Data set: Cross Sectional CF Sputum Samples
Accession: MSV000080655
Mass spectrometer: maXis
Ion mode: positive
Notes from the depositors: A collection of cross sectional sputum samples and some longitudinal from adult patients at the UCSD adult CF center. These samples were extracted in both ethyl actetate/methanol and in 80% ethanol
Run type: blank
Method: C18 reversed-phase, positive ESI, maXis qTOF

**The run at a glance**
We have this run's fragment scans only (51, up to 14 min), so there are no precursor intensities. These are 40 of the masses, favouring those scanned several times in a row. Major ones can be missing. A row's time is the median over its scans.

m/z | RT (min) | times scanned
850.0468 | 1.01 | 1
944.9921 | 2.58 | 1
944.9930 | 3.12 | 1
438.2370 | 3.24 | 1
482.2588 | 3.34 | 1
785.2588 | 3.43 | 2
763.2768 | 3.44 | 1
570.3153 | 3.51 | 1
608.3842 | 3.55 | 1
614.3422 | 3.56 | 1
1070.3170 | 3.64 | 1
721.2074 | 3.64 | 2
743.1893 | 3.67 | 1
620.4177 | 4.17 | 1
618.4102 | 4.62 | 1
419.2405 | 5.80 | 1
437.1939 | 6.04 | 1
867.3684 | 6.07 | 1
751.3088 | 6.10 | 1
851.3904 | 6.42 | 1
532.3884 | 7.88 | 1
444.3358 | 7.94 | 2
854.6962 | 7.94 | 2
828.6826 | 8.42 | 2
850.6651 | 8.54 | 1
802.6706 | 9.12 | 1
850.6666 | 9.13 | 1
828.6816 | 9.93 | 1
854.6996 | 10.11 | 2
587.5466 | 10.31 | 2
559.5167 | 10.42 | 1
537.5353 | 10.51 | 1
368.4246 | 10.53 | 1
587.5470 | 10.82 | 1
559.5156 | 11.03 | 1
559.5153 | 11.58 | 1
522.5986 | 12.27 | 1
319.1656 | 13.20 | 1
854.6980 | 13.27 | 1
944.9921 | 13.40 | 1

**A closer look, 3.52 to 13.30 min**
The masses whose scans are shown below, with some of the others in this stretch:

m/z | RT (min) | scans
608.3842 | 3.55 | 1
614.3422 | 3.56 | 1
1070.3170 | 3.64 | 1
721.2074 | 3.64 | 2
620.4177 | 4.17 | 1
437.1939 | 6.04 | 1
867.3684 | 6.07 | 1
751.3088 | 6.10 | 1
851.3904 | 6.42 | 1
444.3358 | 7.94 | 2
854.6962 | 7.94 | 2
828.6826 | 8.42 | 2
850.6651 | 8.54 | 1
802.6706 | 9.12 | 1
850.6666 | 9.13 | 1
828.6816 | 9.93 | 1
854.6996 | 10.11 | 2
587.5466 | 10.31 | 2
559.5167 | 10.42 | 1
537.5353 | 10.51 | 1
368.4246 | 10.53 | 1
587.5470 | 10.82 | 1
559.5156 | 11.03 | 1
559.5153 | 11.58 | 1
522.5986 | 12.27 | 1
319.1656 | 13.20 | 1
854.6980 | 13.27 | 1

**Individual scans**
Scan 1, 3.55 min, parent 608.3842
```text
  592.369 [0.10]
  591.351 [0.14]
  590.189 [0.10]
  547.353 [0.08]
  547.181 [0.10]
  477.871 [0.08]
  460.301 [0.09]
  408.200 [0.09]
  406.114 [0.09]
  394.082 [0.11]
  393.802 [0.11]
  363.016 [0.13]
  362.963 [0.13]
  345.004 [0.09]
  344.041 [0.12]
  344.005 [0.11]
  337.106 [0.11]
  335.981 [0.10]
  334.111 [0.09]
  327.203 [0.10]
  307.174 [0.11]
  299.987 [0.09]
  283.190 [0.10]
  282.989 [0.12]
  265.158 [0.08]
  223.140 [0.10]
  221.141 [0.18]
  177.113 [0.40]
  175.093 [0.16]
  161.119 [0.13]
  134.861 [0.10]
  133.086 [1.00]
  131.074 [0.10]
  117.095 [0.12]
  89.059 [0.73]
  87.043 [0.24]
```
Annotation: HO-PEG13-OH, OCCOCCOCCOCCOCCOCCOCCOCCOCCOCCOCCOCCOCCO; C26H54O14, [M+NH4]+. No standard was run. Likely class: Organooxygen compounds.
Possible structures for C26H54O14 [M+NH4]+ (probability): HO-PEG13-OH, OCCOCCOCCOCCOCCOCCOCCOCCOCCOCCOCCOCCOCCO 98% | something else 2%
Peaks: m/z 87.043 C4H7O2+ | m/z 89.059 C4H9O2+ (*CCOCCO) | m/z 133.086 C6H13O3+ (*CCOCCOCCO) | m/z 161.119 C11H15N+• | m/z 177.113 C8H17O4+ (*CCOCCOCCOCCO) | m/z 221.141 C13H19NO2+• | m/z 265.158 C19H21O+ | m/z 283.190 C16H27O4+ | m/z 307.174 C14H27O7+ | m/z 327.203 C14H31O8+ (*OCCOCCOCCOCCOCCOCCOCCO)

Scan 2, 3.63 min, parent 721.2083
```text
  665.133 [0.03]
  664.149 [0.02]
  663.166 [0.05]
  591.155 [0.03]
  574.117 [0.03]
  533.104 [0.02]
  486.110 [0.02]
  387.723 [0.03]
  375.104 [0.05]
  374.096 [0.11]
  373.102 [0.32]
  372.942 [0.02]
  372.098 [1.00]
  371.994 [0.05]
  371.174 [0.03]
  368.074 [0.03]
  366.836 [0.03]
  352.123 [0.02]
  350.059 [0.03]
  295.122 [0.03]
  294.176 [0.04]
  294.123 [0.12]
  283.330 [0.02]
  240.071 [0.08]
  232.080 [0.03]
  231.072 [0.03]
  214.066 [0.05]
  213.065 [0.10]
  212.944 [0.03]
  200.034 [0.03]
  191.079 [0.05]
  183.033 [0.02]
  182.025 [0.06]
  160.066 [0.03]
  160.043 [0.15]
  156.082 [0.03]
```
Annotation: Tentative composition C32H38N6NaO8S2+. Likely class: Peptidomimetics.
Peaks: m/z 160.043 C6H10NO2S+ | m/z 191.079 C8H12N2NaO2+

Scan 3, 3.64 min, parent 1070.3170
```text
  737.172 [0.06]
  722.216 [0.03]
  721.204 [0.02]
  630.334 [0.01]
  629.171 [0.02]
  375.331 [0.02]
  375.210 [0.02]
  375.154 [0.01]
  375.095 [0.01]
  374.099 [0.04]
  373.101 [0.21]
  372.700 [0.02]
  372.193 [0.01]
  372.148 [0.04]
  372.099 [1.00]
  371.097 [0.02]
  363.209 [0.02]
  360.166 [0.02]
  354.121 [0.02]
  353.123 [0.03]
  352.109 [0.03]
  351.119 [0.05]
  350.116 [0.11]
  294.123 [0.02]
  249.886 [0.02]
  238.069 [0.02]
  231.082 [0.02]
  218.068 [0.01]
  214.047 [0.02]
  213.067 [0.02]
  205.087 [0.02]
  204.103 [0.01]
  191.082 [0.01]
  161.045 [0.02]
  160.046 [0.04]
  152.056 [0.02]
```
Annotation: Tentative composition C48H57N9NaO12S3+.
Possible structures for C48H57N9O12S3 [M+Na]+ (probability): CC1(C)SC(C(NC(=O)C(N)c2ccccc2)C(=O)NC(C(=O)NC(C(=O)NC(C(=O)NC2C(=O)N3C2SC(C)(C)C3C(=O)O)c2ccccc2)C2NC(C(=O)O)C(C)(C)S2)c2ccccc2)NC1C(=O)O 38% | something else 62%

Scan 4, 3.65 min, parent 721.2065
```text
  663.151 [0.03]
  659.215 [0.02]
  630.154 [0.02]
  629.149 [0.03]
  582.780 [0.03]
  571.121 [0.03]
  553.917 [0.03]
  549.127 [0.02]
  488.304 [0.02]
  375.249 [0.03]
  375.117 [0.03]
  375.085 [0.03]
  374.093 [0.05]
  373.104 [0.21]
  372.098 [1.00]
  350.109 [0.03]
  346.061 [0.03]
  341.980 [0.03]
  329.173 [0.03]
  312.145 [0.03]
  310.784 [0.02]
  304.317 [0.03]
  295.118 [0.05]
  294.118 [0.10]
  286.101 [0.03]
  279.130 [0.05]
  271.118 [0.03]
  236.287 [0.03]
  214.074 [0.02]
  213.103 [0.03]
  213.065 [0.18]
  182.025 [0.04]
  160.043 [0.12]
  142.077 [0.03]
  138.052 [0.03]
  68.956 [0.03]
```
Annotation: Tentative composition C32H38N6NaO8S2+. Likely class: Peptidomimetics.
Peaks: m/z 160.043 C6H10NO2S+ | m/z 182.025 C6H9NNaO2S+

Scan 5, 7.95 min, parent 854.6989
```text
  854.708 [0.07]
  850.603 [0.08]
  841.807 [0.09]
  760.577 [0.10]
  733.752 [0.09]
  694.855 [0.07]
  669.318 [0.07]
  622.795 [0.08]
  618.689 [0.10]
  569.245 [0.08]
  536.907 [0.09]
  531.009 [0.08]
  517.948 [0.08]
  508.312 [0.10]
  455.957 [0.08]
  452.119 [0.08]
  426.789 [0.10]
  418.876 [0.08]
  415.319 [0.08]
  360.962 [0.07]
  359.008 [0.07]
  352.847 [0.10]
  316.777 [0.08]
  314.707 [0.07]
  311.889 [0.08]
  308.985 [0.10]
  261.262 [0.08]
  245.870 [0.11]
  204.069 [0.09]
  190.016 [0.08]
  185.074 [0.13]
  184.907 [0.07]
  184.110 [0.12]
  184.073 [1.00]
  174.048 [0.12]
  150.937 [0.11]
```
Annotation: ether phosphatidylcholine; PC O-42:3; C50H96NO7P; [M+H]+.
Peaks: m/z 184.073 C5H15NO4P+ | m/z 184.110 C6H19NO3P+ | m/z 415.319 C27H43O3+ | m/z 618.689 C43H88N+ | m/z 854.708 C50H97NO7P+ (precursor)

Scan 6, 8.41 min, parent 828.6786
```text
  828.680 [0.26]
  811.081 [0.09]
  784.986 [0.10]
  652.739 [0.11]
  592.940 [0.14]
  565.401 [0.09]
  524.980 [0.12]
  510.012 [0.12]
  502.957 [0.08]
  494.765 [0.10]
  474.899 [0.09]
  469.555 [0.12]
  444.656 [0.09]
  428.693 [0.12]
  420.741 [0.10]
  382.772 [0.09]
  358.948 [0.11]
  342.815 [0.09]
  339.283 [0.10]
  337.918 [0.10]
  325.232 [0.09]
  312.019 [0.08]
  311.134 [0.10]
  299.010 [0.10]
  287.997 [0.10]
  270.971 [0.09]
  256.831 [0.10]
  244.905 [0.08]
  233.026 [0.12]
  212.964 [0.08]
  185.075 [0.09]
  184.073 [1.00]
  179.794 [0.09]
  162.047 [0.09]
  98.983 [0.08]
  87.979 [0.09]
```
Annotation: Lipid: PC O-40:2 (C48H94NO7P, [M+H]+). Sum composition; the individual chains are not resolved.
Peaks: m/z 98.983 H4O4P+ | m/z 184.073 C5H15NO4P+ | m/z 828.680 C48H95NO7P+ (precursor)

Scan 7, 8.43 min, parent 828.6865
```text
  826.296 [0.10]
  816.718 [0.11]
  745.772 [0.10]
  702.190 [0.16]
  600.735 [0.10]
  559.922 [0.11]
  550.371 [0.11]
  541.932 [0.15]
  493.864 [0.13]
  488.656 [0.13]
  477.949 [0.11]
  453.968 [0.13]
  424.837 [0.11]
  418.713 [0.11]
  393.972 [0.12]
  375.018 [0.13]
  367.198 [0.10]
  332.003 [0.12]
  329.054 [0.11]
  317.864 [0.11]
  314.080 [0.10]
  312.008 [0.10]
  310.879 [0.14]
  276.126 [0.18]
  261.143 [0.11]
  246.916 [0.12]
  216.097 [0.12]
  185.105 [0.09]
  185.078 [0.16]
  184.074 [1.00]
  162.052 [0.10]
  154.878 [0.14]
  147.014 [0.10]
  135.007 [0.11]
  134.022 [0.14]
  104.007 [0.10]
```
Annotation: ether phosphatidylcholine; PC O-40:2; C48H94NO7P; [M+H]+.
Peaks: m/z 184.074 C5H15NO4P+

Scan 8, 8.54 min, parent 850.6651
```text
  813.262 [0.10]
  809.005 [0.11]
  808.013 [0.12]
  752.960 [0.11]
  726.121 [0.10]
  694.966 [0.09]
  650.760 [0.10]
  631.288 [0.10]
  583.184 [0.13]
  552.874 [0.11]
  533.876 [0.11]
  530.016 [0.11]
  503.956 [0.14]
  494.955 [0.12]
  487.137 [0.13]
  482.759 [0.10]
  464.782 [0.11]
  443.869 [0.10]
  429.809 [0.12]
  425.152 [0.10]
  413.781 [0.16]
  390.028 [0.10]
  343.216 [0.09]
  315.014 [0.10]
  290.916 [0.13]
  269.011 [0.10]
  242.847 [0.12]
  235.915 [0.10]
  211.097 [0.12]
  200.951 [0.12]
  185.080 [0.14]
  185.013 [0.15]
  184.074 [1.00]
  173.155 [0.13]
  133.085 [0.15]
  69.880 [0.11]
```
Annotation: [M+H]+ of PC O-42:5, C50H92NO7P (rule-based lipid annotation).
Peaks: m/z 184.074 C5H15NO4P+ | m/z 211.097 C11H15O4+

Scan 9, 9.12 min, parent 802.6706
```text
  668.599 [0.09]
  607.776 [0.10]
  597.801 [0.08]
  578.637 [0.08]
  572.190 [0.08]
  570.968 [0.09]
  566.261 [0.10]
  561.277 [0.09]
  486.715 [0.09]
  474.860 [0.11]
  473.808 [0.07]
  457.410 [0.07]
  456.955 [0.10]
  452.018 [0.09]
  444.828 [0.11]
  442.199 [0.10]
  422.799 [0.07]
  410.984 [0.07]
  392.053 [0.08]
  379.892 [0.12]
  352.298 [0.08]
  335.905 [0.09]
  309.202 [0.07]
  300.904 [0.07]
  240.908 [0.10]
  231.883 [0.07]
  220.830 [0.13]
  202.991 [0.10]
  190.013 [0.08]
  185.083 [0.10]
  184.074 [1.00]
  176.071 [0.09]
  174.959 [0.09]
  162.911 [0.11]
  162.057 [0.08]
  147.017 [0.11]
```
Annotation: Lipid: PC O-38:1 (C46H92NO7P, [M+H]+).
Peaks: m/z 176.071 C10H10NO2+ | m/z 184.074 C5H15NO4P+ | m/z 185.083 C12H11NO+• | m/z 668.599 C44H78NO3+

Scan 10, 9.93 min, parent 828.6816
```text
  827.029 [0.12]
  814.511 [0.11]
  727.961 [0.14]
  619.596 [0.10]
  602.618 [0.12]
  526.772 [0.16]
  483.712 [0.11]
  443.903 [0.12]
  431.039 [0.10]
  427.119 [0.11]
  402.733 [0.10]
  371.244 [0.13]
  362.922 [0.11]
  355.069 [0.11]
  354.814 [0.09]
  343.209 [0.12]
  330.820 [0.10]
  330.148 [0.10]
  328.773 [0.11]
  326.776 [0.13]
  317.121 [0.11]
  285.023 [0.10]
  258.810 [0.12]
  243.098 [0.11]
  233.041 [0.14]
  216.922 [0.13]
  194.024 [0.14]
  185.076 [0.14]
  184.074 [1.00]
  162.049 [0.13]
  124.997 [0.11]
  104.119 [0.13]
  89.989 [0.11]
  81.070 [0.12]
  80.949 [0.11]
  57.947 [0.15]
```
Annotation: Level 3: PC O-40:2 | C48H94NO7P | [M+H]+.
Peaks: m/z 81.070 C6H9+ | m/z 184.074 C5H15NO4P+ | m/z 243.098 C8H20O6P+

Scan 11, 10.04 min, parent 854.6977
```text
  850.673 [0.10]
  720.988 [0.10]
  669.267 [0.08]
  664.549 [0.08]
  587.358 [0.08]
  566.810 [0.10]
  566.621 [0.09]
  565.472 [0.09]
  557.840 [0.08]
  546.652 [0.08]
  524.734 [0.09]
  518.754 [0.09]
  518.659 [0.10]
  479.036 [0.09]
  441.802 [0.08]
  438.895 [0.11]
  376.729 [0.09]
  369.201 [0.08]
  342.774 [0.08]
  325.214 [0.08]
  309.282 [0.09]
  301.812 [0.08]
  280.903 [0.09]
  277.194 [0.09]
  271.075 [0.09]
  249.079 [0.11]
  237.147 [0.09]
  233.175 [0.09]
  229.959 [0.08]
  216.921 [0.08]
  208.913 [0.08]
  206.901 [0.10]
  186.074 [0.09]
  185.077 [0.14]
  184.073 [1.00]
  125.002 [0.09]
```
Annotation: [M+H]+ of PC O-42:3, C50H96NO7P (rule-based lipid annotation).
Peaks: m/z 184.073 C5H15NO4P+ | m/z 233.175 C12H25O4+ | m/z 565.472 C35H66O3P+ | m/z 566.621 C38H80NO+

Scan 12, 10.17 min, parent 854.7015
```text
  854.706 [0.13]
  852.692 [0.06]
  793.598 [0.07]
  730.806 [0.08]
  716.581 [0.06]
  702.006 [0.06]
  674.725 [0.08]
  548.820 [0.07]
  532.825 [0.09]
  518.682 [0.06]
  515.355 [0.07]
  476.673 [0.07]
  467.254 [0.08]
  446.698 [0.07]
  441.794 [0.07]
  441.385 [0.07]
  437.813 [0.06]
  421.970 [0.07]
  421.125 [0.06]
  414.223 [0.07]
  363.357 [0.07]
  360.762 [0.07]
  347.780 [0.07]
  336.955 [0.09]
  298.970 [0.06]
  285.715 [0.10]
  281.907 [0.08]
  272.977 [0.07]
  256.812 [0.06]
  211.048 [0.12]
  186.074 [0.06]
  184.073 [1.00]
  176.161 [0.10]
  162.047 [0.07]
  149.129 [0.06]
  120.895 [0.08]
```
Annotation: Lipid: PC O-42:3 (C50H96NO7P, [M+H]+).
Peaks: m/z 184.073 C5H15NO4P+ | m/z 467.254 C25H40O6P+ | m/z 854.706 C50H97NO7P+ (precursor)

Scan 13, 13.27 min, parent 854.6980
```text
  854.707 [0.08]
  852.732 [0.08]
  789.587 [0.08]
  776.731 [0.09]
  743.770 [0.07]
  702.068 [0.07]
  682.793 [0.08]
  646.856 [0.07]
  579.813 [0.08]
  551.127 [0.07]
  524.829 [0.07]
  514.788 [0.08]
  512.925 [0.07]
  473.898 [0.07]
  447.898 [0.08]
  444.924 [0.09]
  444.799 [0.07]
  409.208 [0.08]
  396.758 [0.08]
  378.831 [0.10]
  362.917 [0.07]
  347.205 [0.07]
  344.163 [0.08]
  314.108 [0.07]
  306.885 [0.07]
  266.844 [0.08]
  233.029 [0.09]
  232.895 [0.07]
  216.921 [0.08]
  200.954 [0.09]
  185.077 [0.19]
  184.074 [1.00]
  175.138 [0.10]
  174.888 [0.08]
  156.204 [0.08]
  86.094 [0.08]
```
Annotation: Level 3: PC O-42:3 | C50H96NO7P | [M+H]+.
Peaks: m/z 184.074 C5H15NO4P+ | m/z 854.707 C50H97NO7P+ (precursor)

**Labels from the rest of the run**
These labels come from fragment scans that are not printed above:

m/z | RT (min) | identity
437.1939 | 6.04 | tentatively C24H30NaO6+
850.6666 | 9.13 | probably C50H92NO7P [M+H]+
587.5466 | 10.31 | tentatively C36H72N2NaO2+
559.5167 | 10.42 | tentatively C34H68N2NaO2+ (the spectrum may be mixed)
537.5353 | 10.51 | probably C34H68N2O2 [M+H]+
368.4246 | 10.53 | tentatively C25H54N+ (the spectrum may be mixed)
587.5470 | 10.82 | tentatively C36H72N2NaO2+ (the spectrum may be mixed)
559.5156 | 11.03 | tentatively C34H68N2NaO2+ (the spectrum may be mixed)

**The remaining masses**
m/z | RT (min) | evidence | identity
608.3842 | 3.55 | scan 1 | HO-PEG13-OH, C26H54O14 [M+NH4]+, usually a lab contaminant
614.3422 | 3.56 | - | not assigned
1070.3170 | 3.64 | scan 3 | tentatively C48H57N9NaO12S3+
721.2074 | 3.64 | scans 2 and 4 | tentatively C32H38N6NaO8S2+
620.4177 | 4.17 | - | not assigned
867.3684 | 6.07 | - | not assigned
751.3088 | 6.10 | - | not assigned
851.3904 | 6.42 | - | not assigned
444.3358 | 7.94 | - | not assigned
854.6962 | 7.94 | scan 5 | PC O-42:3, C50H96NO7P [M+H]+
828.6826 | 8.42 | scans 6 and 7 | PC O-40:2, C48H94NO7P [M+H]+
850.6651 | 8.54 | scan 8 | PC O-42:5, C50H92NO7P [M+H]+
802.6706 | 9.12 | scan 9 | PC O-38:1, C46H92NO7P [M+H]+
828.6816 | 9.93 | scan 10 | PC O-40:2, C48H94NO7P [M+H]+
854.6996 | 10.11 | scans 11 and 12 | PC O-42:3, C50H96NO7P [M+H]+
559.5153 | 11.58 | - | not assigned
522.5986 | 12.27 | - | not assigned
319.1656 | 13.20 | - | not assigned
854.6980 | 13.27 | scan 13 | PC O-42:3, C50H96NO7P [M+H]+